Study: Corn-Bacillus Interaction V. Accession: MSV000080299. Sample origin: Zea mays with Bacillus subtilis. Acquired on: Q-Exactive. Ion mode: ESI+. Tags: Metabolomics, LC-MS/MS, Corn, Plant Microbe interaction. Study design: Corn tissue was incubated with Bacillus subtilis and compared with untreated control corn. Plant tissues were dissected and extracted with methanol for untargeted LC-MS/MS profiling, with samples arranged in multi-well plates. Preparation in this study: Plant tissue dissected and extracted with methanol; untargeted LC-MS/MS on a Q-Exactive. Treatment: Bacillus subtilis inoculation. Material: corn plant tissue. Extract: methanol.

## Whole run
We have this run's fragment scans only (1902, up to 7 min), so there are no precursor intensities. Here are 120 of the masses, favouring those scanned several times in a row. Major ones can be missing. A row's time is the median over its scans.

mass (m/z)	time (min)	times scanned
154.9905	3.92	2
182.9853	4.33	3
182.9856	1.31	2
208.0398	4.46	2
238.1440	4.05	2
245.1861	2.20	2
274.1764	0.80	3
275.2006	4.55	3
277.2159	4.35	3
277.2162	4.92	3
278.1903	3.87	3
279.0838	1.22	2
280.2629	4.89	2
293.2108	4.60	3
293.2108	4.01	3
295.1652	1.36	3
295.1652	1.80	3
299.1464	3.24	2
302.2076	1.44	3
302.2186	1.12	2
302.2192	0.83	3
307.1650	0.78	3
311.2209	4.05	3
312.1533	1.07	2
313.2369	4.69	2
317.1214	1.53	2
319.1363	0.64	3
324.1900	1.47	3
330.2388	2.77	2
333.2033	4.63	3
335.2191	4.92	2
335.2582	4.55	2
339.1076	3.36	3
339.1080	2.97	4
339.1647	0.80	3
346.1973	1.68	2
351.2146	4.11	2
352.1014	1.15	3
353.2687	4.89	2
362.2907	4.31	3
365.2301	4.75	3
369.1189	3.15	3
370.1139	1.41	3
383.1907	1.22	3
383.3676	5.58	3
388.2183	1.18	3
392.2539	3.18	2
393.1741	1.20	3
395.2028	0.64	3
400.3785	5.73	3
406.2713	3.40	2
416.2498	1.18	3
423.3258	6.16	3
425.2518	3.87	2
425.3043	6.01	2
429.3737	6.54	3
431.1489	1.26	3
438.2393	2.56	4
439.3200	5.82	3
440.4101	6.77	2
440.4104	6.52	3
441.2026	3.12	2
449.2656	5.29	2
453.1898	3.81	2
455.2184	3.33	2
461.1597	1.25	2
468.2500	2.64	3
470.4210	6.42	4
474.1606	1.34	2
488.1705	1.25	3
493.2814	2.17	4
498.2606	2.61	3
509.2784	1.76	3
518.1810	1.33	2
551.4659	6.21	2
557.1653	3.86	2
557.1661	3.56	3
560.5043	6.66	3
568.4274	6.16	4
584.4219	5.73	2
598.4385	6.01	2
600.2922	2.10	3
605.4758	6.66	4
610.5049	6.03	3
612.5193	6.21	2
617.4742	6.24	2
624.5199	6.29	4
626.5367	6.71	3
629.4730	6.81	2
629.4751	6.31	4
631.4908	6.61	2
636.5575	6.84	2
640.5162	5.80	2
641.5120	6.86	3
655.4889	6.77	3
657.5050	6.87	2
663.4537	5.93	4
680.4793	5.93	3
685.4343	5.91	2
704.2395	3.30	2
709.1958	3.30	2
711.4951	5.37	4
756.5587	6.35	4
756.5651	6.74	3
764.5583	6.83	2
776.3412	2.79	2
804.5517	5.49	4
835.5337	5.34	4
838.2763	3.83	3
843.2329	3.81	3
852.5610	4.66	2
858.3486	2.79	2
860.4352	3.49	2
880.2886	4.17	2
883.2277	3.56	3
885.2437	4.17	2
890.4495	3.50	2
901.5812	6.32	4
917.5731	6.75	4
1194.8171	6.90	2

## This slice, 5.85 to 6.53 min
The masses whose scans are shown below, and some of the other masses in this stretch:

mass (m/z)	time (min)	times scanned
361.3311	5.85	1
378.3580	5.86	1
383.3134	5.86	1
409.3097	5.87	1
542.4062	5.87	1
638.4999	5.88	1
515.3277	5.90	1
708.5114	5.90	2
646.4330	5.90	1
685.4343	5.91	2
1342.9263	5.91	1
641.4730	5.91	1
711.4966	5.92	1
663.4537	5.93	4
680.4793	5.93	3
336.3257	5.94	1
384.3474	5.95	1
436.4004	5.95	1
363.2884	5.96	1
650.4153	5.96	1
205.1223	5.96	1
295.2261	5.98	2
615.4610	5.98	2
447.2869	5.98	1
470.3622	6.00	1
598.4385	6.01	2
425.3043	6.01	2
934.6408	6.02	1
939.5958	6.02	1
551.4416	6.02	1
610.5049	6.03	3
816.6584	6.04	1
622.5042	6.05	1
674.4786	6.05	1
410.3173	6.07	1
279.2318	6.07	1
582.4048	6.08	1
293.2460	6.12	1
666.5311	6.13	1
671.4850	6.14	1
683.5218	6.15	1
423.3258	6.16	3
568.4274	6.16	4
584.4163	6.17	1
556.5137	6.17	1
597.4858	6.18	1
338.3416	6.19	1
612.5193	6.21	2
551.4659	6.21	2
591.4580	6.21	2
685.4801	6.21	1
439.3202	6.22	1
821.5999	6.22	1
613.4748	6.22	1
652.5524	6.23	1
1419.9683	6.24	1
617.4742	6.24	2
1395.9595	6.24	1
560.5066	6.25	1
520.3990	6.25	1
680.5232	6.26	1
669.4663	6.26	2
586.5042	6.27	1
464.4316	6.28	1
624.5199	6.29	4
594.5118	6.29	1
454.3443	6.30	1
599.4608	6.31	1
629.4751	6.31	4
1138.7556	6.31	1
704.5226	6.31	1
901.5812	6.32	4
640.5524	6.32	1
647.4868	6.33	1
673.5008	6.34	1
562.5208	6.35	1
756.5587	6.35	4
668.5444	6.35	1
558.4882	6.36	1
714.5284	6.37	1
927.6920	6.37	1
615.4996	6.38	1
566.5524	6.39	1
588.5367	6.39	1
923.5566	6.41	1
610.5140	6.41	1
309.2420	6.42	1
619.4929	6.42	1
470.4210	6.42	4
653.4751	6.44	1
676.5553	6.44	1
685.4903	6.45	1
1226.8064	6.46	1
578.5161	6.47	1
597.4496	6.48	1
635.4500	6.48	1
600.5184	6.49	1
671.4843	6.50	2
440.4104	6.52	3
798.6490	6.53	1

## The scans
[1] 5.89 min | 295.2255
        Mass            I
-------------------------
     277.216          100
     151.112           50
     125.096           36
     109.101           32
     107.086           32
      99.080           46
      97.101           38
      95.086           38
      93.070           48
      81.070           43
Ion formula C18H31O3+; adduct and structure open.
Fragment ions:
81.070: C6H9+
93.070: C7H9+
95.086: C7H11+
97.101: C7H13+
99.080: C6H11O+
107.086: C8H11+
109.101: C8H13+
125.096: C8H13O+
151.112: C10H15O+
277.216: C18H29O2+ loss of H2O

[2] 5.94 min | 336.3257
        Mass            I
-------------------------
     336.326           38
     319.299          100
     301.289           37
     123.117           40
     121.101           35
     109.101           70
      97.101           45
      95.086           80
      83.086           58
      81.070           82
Ion formula C22H42NO+; adduct and structure open.
Fragment ions:
81.070: C6H9+
83.086: C6H11+
95.086: C7H11+
97.101: C7H13+
109.101: C8H13+
121.101: C9H13+
123.117: C9H15+
301.289: C22H37+ loss of H2O + NH3
319.299: C22H39O+ loss of NH3
336.326: C22H42NO+ precursor

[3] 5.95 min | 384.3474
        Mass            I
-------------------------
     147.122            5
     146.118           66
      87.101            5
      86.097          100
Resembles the [M+H]+ spectrum of Leu-C16:0 (CCCCCCCCCCCCCCCC(=O)NC(CC(C)C)C(=O)O, m/z 370.3316); the precursor differs by +CH2. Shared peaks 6, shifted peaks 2. That gives C23H45NO3 ([M+H]+). Likely change: one more CH2 (methylated form or homolog).
Fragment ions:
86.097: C5H12N+
146.118: C7H16NO2+

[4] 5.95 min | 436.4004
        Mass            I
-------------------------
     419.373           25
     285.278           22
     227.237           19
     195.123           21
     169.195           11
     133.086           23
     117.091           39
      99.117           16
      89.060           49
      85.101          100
Likely formula C24H50O5 ([M+NH4]+, ion C24H54NO5+). Likely class: Organooxygen compounds.
Fragment ions:
85.101: C6H13+
99.117: C7H15+
117.091: C6H13O2+
169.195: C12H25+
195.123: C8H19O5+
227.237: C15H31O+
419.373: C24H51O5+ loss of NH3
Ranked candidates for C24H50O5 [M+NH4]+:
2-[2-[2-(2-hexadecoxyethoxy)ethoxy]ethoxy]ethanol, CCCCCCCCCCCCCCCCOCCOCCOCCOCCO, p=43%
CCCCCCCCCCCCOCC(C)OCC(C)OCC(C)OCC(C)O, p=8%
CCCCCCCCCCCCCCCOCC(C)OCCOCCOCCO (in silico), p=3%
other, p=46%

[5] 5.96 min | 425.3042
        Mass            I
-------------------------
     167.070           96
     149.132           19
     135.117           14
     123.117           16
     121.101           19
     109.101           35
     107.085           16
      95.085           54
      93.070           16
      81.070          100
Ion formula C28H41O3+; adduct and structure open. Likely class: Prenol lipids.
Fragment ions:
81.070: C6H9+
93.070: C7H9+
95.085: C7H11+
107.085: C8H11+
109.101: C8H13+
121.101: C9H13+
123.117: C9H15+
135.117: C10H15+
149.132: C11H17+
167.070: C9H11O3+
Ranked candidates for C28H40O3 [M+H]+:
COC1=CC(=O)C(C)=C(CC=C(C)CCC=C(C)CCC=C(C)CCC=C(C)C)C1=O, p=26%
other, p=74%

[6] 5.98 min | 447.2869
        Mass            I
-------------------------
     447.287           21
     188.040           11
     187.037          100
Likely formula C28H40O3 ([M+Na]+, ion C28H40NaO3+).
Fragment ions:
187.037: C9H8NaO3+
447.287: C28H40NaO3+ precursor

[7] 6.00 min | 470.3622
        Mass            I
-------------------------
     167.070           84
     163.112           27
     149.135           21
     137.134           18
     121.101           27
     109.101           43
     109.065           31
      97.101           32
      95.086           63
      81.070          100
Ion formula C30H48NO3+; adduct and structure open. Likely class: Prenol lipids.
Fragment ions:
81.070: C6H9+
95.086: C7H11+
97.101: C7H13+
109.065: C7H9O+
109.101: C8H13+
121.101: C9H13+
163.112: C11H15O+
167.070: C9H11O3+

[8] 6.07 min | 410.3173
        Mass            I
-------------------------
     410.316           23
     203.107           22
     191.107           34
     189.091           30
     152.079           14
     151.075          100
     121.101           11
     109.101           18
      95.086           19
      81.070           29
Formula only (level 4): ion C28H42O2+; adduct uncertain.
Fragment ions:
81.070: C6H9+
95.086: C7H11+
109.101: C8H13+
121.101: C9H13+
151.075: C9H11O2+
189.091: C12H13O2+
191.107: C12H15O2+
203.107: C13H15O2+
410.316: C28H42O2+ precursor

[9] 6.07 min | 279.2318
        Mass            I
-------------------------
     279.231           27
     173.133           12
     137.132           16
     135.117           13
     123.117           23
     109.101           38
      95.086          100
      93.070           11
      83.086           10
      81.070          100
Likely the lipid FA 18:3 (C18H30O2, [M+H]+).
Fragment ions:
81.070: C6H9+
83.086: C6H11+
93.070: C7H9+
95.086: C7H11+
109.101: C8H13+
123.117: C9H15+
135.117: C10H15+
137.132: C10H17+
279.231: C18H31O2+ precursor

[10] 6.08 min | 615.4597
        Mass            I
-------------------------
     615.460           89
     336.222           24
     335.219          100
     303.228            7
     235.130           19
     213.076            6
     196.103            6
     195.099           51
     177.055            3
Likely formula C36H64O6 ([M+Na]+, ion C36H64NaO6+). Likely class: Fatty Acyls.
Fragment ions:
195.099: C9H16NaO3+
213.076: C10H13O5+
235.130: C12H20NaO3+
303.228: C18H32NaO2+
335.219: C18H32NaO4+
615.460: C36H64NaO6+ precursor

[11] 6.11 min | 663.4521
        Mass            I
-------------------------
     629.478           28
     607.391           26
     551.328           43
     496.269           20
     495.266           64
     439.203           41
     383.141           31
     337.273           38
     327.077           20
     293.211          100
Likely formula C42H63O4P ([M+H]+, ion C42H64O4P+).
Fragment ions:
327.077: C18H16O4P+
383.141: C22H24O4P+
439.203: C26H32O4P+
495.266: C30H40O4P+
551.328: C34H48O4P+
607.391: C38H56O4P+ loss of C4H8
Ranked candidates for C42H63O4P [M+H]+:
Tris(2,4-di-tert-butylphenyl)phosphate, CC(C)(C)c1ccc(OP(=O)(Oc2ccc(C(C)(C)C)cc2C(C)(C)C)Oc2ccc(C(C)(C)C)cc2C(C)(C)C)c(C(C)(C)C)c1, p=23%
tris(2,6-ditert-butylphenyl) phosphate, CC(C)(C)c1cccc(C(C)(C)C)c1OP(=O)(Oc1c(C(C)(C)C)cccc1C(C)(C)C)Oc1c(C(C)(C)C)cccc1C(C)(C)C, p=6%
other, p=71%

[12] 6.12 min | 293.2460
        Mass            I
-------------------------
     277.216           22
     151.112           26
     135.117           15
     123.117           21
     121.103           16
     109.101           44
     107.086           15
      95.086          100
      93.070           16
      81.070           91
Tentatively the lipid FA 18:3 methyl ester (C19H32O2, [M+H]+).
Fragment ions:
81.070: C6H9+
93.070: C7H9+
95.086: C7H11+
107.086: C8H11+
109.101: C8H13+
123.117: C9H15+
135.117: C10H15+
151.112: C10H15O+
277.216: C18H29O2+ loss of CH4

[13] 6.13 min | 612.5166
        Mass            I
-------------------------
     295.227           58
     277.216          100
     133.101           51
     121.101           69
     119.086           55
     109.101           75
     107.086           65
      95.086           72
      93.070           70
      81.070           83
Ion formula C36H70NO6+; adduct and structure open.
Fragment ions:
81.070: C6H9+
93.070: C7H9+
95.086: C7H11+
107.086: C8H11+
109.101: C8H13+
119.086: C9H11+
121.101: C9H13+
133.101: C10H13+
277.216: C18H29O2+
295.227: C18H31O3+

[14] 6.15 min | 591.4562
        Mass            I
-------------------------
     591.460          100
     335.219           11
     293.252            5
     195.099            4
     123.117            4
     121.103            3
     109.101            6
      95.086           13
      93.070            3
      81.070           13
Best ion formula, uncertain: C34H64NaO6+.
Fragment ions:
81.070: C6H9+
93.070: C7H9+
95.086: C7H11+
109.101: C8H13+
123.117: C9H15+
195.099: C9H16NaO3+
335.219: C18H32NaO4+
591.460: C34H64NaO6+ precursor

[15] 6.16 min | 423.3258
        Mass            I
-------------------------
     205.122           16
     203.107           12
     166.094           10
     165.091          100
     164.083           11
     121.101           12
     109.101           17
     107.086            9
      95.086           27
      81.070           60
Ion formula C29H43O2+; adduct and structure open. Likely class: Prenol lipids.
Fragment ions:
81.070: C6H9+
95.086: C7H11+
107.086: C8H11+
109.101: C8H13+
121.101: C9H13+
164.083: C10H12O2+•
165.091: C10H13O2+
203.107: C13H15O2+
205.122: C13H17O2+

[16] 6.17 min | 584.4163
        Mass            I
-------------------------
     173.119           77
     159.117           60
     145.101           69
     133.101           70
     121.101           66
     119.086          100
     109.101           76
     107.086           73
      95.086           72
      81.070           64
The ion is best explained as C32H58NO8+.
Fragment ions:
81.070: C6H9+
95.086: C7H11+
107.086: C8H11+
109.101: C8H13+
119.086: C9H11+
121.101: C9H13+
133.101: C10H13+
145.101: C11H13+
159.117: C12H15+
173.119: C12H15N+•

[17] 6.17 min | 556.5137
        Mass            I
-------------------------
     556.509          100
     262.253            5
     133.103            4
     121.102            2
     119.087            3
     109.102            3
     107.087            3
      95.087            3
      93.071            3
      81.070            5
Low-mass fragments fit 107.087 C8H11+, 93.071 C7H9+, 81.070 C6H9+.

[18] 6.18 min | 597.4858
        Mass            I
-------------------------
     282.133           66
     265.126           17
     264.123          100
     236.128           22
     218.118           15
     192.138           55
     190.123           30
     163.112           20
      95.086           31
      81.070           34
Ion formula C39H65O4+; adduct and structure open. This scan alone may not settle the call. Much of the strong signal is not assigned to this ion.

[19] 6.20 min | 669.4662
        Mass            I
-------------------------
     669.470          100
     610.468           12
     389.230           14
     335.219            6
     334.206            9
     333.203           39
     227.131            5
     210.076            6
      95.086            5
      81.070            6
Low-mass fragments fit 95.086 C7H11+, 81.070 C6H9+.

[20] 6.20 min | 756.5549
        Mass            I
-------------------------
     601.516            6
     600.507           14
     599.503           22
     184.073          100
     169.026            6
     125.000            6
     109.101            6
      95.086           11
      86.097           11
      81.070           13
phosphatidylcholine; PC 34:3; C42H78NO8P; [M+H]+.
Fragment ions:
81.070: C6H9+
86.097: C5H12N+
95.086: C7H11+
109.101: C8H13+
125.000: C2H6O4P+
169.026: C4H10O5P+
184.073: C5H15NO4P+
599.503: C39H67O4+

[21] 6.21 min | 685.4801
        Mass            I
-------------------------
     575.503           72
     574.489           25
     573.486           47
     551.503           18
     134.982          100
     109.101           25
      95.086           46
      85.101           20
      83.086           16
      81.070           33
Likely formula C36H71O8P ([M+Na]+, ion C36H71NaO8P+).
Fragment ions:
81.070: C6H9+
83.086: C6H11+
85.101: C6H13+
95.086: C7H11+
109.101: C8H13+
134.982: CH5NaO4P+
573.486: C35H66NaO4+
575.503: C35H68NaO4+

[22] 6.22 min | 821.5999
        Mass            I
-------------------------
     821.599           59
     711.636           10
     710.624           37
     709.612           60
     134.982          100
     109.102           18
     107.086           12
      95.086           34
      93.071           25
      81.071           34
Low-mass fragments fit 109.102 C8H13+, 107.086 C8H11+, 95.086 C7H11+, 93.071 C7H9+, 81.071 C6H9+.

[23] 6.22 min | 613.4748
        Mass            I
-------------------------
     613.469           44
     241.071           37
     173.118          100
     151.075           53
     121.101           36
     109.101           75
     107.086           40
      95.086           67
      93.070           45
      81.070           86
Low-mass fragments fit 173.118 C9H17O3+, 121.101 C9H13+, 109.101 C8H13+, 107.086 C8H11+, 95.086 C7H11+, 93.070 C7H9+, 81.070 C6H9+.

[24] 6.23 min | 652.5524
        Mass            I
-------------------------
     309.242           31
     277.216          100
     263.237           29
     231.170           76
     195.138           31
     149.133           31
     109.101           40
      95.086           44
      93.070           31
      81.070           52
Low-mass fragments fit 149.133 C11H17+, 109.101 C8H13+, 95.086 C7H11+, 93.070 C7H9+, 81.070 C6H9+.

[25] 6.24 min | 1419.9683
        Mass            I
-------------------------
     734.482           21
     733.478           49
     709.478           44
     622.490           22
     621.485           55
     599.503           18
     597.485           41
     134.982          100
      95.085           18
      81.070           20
Low-mass fragments fit 95.085 C7H11+, 81.070 C6H9+.

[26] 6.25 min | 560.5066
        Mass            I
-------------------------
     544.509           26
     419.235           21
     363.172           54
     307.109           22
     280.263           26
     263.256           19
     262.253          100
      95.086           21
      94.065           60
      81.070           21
Likely formula C36H65NO3 ([M+H]+, ion C36H66NO3+).
Fragment ions:
81.070: C6H9+
94.065: C6H8N+
95.086: C7H11+
262.253: C18H32N+
280.263: C18H34NO+

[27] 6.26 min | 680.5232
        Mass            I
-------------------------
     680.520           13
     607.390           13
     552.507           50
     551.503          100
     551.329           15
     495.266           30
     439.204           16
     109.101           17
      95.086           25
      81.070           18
Elutes with scan 21, and together they fit one molecule, C36H71O8P, as [M+Na]+ there and [M+NH4]+ here. Tentatively CCCCCCCCCCCCCCCC(=O)OCC(COP(=O)(O)OC)OC(=O)CCCCCCCCCCCCCCC or a related isomer (C36H71O8P, [M+NH4]+).
Fragment ions:
81.070: C6H9+
95.086: C7H11+
109.101: C8H13+
551.503: C35H67O4+
680.520: C36H75NO8P+ precursor

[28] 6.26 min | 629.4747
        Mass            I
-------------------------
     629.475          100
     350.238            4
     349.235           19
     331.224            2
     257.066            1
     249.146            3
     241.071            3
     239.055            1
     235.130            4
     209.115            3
Likely formula C37H66O6 ([M+Na]+, ion C37H66NaO6+). Likely class: Fatty Acyls.
Fragment ions:
209.115: C10H18NaO3+
235.130: C12H20NaO3+
241.071: C11H13O6+
249.146: C13H22NaO3+
331.224: C19H32NaO3+
349.235: C19H34NaO4+
629.475: C37H66NaO6+ precursor

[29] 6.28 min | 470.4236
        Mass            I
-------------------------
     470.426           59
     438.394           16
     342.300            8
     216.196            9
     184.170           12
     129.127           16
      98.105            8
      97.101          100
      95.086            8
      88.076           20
Low-mass fragments fit 97.101 C7H13+, 95.086 C7H11+, 88.076 C4H10NO+.

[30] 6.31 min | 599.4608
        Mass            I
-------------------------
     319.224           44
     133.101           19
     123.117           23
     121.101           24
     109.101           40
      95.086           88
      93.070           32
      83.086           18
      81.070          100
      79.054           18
Best ion formula, uncertain: C36H64NaO5+. This ion alone may not settle the call.
Fragment ions:
79.054: C6H7+
81.070: C6H9+
83.086: C6H11+
93.070: C7H9+
95.086: C7H11+
109.101: C8H13+
121.101: C9H13+
123.117: C9H15+
133.101: C10H13+
319.224: C18H32NaO3+

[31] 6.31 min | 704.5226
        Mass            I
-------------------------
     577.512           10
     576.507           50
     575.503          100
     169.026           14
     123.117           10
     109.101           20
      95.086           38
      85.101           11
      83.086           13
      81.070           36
Ion formula C38H75NO8P+; adduct and structure open. Likely class: Glycerophospholipids.
Fragment ions:
81.070: C6H9+
83.086: C6H11+
85.101: C6H13+
95.086: C7H11+
109.101: C8H13+
123.117: C9H15+
169.026: C4H10O5P+
575.503: C37H67O4+

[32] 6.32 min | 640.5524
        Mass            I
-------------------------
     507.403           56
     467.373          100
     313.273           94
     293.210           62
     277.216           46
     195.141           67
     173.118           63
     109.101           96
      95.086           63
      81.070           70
Candidate ion formulas, none certain: C38H74NO6+ 0.56. Top candidate: [M+NH4]+ of C38H70O6. Under C38H74NO6+: assigned product ions: 467.373 C28H51O5+, 313.273 C19H37O3+, 293.210 C18H29O3+, 277.216 C18H29O2+, 173.118 C9H17O3+, 109.101 C8H13+, 95.086 C7H11+, 81.070 C6H9+.

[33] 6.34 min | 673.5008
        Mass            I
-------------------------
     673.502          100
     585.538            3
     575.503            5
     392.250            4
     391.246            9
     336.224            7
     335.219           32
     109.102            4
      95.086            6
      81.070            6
Best ion formula, uncertain: C39H70NaO7+.
Fragment ions:
81.070: C6H9+
95.086: C7H11+
109.102: C8H13+
335.219: C18H32NaO4+
391.246: C21H36NaO5+
673.502: C39H70NaO7+ precursor

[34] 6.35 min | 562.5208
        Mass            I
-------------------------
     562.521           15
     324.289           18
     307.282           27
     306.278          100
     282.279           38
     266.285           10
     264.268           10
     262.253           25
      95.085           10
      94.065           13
Likely the lipid Cer 36:3;O2 (C36H67NO3, [M+H]+).
Fragment ions:
94.065: C6H8N+
95.085: C7H11+
262.253: C18H32N+
264.268: C18H34N+
266.285: C18H36N+
282.279: C18H36NO+
306.278: C20H36NO+
324.289: C20H38NO2+
562.521: C36H68NO3+ precursor

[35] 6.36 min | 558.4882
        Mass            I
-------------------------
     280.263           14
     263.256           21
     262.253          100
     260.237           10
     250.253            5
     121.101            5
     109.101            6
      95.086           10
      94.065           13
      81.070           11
Likely formula C36H63NO3 ([M+H]+, ion C36H64NO3+). Likely class: Fatty Acyls.
Fragment ions:
81.070: C6H9+
94.065: C6H8N+
95.086: C7H11+
109.101: C8H13+
121.101: C9H13+
250.253: C17H32N+
260.237: C18H30N+
262.253: C18H32N+
280.263: C18H34NO+

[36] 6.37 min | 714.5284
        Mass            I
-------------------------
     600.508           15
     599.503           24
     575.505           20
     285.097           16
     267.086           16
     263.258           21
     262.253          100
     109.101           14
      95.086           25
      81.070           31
Tentatively the lipid HexCer 37:6;O2 (C43H73NO8, [M+H-H2O]+).
Fragment ions:
81.070: C6H9+
95.086: C7H11+
109.101: C8H13+
262.253: C18H32N+
267.086: C13H15O6+
285.097: C13H17O7+
575.505: C37H67O4+
599.503: C39H67O4+
600.508: C39H68O4+•

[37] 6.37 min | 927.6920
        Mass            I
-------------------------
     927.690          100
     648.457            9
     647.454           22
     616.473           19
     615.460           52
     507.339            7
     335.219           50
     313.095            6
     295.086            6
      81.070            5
Low-mass fragments fit 81.070 C6H9+.

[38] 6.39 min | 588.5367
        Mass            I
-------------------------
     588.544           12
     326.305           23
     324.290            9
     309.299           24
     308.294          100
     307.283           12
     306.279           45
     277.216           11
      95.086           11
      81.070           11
Likely formula C38H69NO3 ([M+H]+, ion C38H70NO3+).
Fragment ions:
81.070: C6H9+
95.086: C7H11+
277.216: C18H29O2+
306.279: C20H36NO+
308.294: C20H38NO+
324.290: C20H38NO2+
326.305: C20H40NO2+
Ranked candidates for C38H69NO3 [M+H]+:
CCCCCC=CCC=CCCCCCCCC(=O)NCCOC(=O)CCCCCCCC=CCCCCCCCC (in silico), p=14%
other, p=86%

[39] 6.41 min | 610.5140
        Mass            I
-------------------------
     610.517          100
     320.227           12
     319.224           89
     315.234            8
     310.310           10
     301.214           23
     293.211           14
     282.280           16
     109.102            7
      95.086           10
Comes out with scan 38, and the two masses fit one molecule, C38H69NO3, as [M+H]+ there and [M+Na]+ here. The ion is then C38H69NNaO3+.
Fragment ions:
95.086: C7H11+
282.280: C18H36NO+
293.211: C18H29O3+
301.214: C18H30NaO2+
310.310: C20H40NO+
319.224: C18H32NaO3+
610.517: C38H69NNaO3+ precursor

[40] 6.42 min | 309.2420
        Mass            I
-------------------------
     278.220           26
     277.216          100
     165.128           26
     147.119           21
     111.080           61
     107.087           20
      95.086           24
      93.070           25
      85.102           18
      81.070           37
Losses from the precursor: CH4O to 277.216. Candidate ion formulas, none certain: C19H33O3+ 0.66. Under C19H33O3+: assigned product ions: 277.216 C18H29O2+, 165.128 C11H17O+, 111.080 C7H11O+, 95.086 C7H11+, 93.070 C7H9+, 81.070 C6H9+.

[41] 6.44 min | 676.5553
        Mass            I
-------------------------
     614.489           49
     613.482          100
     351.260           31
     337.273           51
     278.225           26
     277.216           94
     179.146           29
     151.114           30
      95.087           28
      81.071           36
Best ion formula, uncertain: C41H74NO6+.
Fragment ions:
81.071: C6H9+
277.216: C18H29O2+
278.225: C18H30O2+•
337.273: C21H37O3+
613.482: C39H65O5+
614.489: C39H66O5+•

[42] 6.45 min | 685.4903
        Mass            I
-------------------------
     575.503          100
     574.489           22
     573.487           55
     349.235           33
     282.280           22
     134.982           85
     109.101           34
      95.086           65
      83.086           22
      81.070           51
Low-mass fragments fit 109.101 C8H13+, 95.086 C7H11+, 83.086 C6H11+, 81.070 C6H9+.

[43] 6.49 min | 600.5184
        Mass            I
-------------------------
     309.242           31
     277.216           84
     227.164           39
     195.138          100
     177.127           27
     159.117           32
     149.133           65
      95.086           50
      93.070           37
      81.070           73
Likely formula C35H66O6 ([M+NH4]+, ion C35H70NO6+). This scan alone may not settle the call.
Fragment ions:
81.070: C6H9+
93.070: C7H9+
95.086: C7H11+
149.133: C11H17+
159.117: C12H15+
177.127: C12H17O+
195.138: C12H19O2+
227.164: C13H23O3+
277.216: C18H29O2+
309.242: C19H33O3+

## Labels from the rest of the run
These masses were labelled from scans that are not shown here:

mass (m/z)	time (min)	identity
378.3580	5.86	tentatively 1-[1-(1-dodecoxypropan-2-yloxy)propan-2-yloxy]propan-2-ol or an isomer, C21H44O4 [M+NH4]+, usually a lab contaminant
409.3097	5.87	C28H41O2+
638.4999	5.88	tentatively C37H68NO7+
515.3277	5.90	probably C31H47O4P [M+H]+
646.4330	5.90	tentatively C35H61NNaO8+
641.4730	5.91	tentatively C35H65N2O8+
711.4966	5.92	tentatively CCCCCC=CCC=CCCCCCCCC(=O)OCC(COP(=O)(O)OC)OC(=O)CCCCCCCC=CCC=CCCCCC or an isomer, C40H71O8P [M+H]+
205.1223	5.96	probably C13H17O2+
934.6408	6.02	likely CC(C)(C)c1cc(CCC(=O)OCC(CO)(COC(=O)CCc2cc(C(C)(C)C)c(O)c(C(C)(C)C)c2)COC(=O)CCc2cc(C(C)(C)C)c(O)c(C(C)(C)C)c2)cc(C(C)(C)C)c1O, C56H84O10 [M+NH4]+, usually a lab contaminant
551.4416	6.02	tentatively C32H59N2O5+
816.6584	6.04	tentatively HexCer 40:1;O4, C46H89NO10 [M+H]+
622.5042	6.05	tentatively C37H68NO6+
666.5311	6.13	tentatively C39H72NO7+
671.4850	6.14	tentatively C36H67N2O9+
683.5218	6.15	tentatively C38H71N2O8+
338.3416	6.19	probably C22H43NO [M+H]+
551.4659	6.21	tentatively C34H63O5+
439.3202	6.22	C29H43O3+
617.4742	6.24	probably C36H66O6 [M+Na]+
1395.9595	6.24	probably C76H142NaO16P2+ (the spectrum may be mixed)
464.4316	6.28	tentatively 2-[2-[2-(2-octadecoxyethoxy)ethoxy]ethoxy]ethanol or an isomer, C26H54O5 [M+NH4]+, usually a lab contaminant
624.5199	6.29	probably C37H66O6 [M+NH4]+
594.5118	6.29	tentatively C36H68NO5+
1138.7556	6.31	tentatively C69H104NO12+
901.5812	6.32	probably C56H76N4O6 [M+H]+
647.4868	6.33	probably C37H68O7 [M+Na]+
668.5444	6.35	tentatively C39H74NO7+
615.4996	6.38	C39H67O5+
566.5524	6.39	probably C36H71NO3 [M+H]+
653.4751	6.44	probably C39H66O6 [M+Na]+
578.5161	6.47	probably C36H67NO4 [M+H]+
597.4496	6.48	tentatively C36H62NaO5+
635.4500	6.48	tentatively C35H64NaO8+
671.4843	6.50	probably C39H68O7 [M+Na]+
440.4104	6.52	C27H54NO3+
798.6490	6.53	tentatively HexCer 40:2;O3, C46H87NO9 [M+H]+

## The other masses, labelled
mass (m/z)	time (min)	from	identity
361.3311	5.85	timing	probably [M+H]+ of the molecule that gives 378.3580 (C21H44O4), usually a lab contaminant
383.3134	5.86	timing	probably [M+Na]+ of the molecule that gives 378.3580 (C21H44O4), usually a lab contaminant
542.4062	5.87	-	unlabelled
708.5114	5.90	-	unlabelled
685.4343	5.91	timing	probably [M+Na]+ of the molecule that gives 663.4537 (C42H63O4P)
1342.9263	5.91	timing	probably [2M+NH4]+ of the molecule that gives 663.4537 (C42H63O4P)
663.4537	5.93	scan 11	probably C42H63O4P [M+H]+
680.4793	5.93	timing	probably [M+NH4]+ of the molecule that gives 663.4537 (C42H63O4P)
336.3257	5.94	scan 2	C22H42NO+
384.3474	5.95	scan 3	probably C23H45NO3 [M+H]+
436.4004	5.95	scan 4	probably C24H50O5 [M+NH4]+
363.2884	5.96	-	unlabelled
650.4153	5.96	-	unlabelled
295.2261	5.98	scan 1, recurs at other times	C18H31O3+ (perhaps background, or a peak's tail)
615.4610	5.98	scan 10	probably C36H64O6 [M+Na]+
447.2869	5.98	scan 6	probably C28H40O3 [M+Na]+
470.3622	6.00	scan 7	C30H48NO3+
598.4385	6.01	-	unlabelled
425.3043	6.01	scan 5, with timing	probably [M+H]+ of the molecule that gives 447.2869 (C28H40O3)
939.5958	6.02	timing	probably [M+Na]+ of the molecule that gives 934.6408 (C56H84O10), usually a lab contaminant
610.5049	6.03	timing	probably [M+NH4]+ of the molecule that gives 615.4610 (C36H64O6)
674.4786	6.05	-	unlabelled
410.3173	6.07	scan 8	C28H42O2+
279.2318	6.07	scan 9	likely FA 18:3, C18H30O2 [M+H]+
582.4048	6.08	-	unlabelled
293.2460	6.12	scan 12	tentatively FA 18:3 methyl ester, C19H32O2 [M+H]+
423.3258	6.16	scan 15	C29H43O2+
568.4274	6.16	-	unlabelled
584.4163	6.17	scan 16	C32H58NO8+
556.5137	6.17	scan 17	unlabelled
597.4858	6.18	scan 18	probably C39H65O4+ (the spectrum may be mixed)
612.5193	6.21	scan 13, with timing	probably [M+NH4]+ of the molecule that gives 617.4742 (C36H66O6)
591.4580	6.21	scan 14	tentatively C34H64NaO6+
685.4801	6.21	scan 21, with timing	probably [M+Na]+ of the molecule that gives 680.5232 (C36H71O8P)
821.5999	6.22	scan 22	unlabelled
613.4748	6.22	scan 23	unlabelled
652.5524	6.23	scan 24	unlabelled
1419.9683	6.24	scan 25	unlabelled
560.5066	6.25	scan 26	probably C36H65NO3 [M+H]+
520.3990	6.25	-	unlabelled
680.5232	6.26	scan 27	tentatively CCCCCCCCCCCCCCCC(=O)OCC(COP(=O)(O)OC)OC(=O)CCCCCCCCCCCCCCC or an isomer, C36H71O8P [M+NH4]+
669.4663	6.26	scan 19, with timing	probably [M+2Na-H]+ of the molecule that gives 647.4868 (C37H68O7)
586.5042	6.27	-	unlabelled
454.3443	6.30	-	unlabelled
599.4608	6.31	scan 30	tentatively C36H64NaO5+
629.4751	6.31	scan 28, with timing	probably [M+Na]+ of the molecule that gives 624.5199 (C37H66O6)
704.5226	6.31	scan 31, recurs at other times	C38H75NO8P+ (perhaps background, or a peak's tail)
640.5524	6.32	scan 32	unlabelled
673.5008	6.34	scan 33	tentatively C39H70NaO7+
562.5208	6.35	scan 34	likely Cer 36:3;O2, C36H67NO3 [M+H]+
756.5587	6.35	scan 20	PC 34:3, C42H78NO8P [M+H]+
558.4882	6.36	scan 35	probably C36H63NO3 [M+H]+
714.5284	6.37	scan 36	tentatively HexCer 37:6;O2, C43H73NO8 [M+H-H2O]+
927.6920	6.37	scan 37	unlabelled
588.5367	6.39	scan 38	probably C38H69NO3 [M+H]+
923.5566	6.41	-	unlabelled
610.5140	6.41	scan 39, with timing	probably [M+Na]+ of the molecule that gives 588.5367 (C38H69NO3)
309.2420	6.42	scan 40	unlabelled
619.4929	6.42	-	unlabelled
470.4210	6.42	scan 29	unlabelled
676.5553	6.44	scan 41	tentatively C41H74NO6+
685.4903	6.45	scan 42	unlabelled
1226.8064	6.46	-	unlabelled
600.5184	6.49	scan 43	probably C35H66O6 [M+NH4]+

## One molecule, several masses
- At 5.86 min, 3 masses probably come from one molecule, tentatively 1-[1-(1-dodecoxypropan-2-yloxy)propan-2-yloxy]propan-2-ol or an isomer (C21H44O4), usually a lab contaminant: 378.3580 [M+NH4]+, 361.3311 [M+H]+ and 383.3134 [M+Na]+.
- At 5.93 min, 4 masses probably come from one molecule, C42H63O4P: 663.4537 [M+H]+, 685.4343 [M+Na]+, 680.4793 [M+NH4]+ and 1342.9263 [2M+NH4]+.
- At 5.98 min, 2 masses probably come from one molecule, C36H64O6: 615.4610 [M+Na]+ and 610.5049 [M+NH4]+.
- At 5.98 min, 2 masses probably come from one molecule, C28H40O3: 447.2869 [M+Na]+ and 425.3043 [M+H]+.
- At 6.02 min, 2 masses probably come from one molecule, likely CC(C)(C)c1cc(CCC(=O)OCC(CO)(COC(=O)CCc2cc(C(C)(C)C)c(O)c(C(C)(C)C)c2)COC(=O)CCc2cc(C(C)(C)C)c(O)c(C(C)(C)C)c2)cc(C(C)(C)C)c1O (C56H84O10), usually a lab contaminant: 934.6408 [M+NH4]+ and 939.5958 [M+Na]+.
- At 6.24 min, 2 masses probably come from one molecule, C36H66O6: 617.4742 [M+Na]+ and 612.5193 [M+NH4]+.
- At 6.26 min, 2 masses probably come from one molecule, tentatively CCCCCCCCCCCCCCCC(=O)OCC(COP(=O)(O)OC)OC(=O)CCCCCCCCCCCCCCC or an isomer (C36H71O8P): 680.5232 [M+NH4]+ and 685.4801 [M+Na]+.
- At 6.29 min, 2 masses probably come from one molecule, C37H66O6: 624.5199 [M+NH4]+ and 629.4751 [M+Na]+.
- At 6.33 min, 2 masses probably come from one molecule, C37H68O7: 647.4868 [M+Na]+ and 669.4663 [M+2Na-H]+.
- At 6.39 min, 2 masses probably come from one molecule, C38H69NO3: 588.5367 [M+H]+ and 610.5140 [M+Na]+.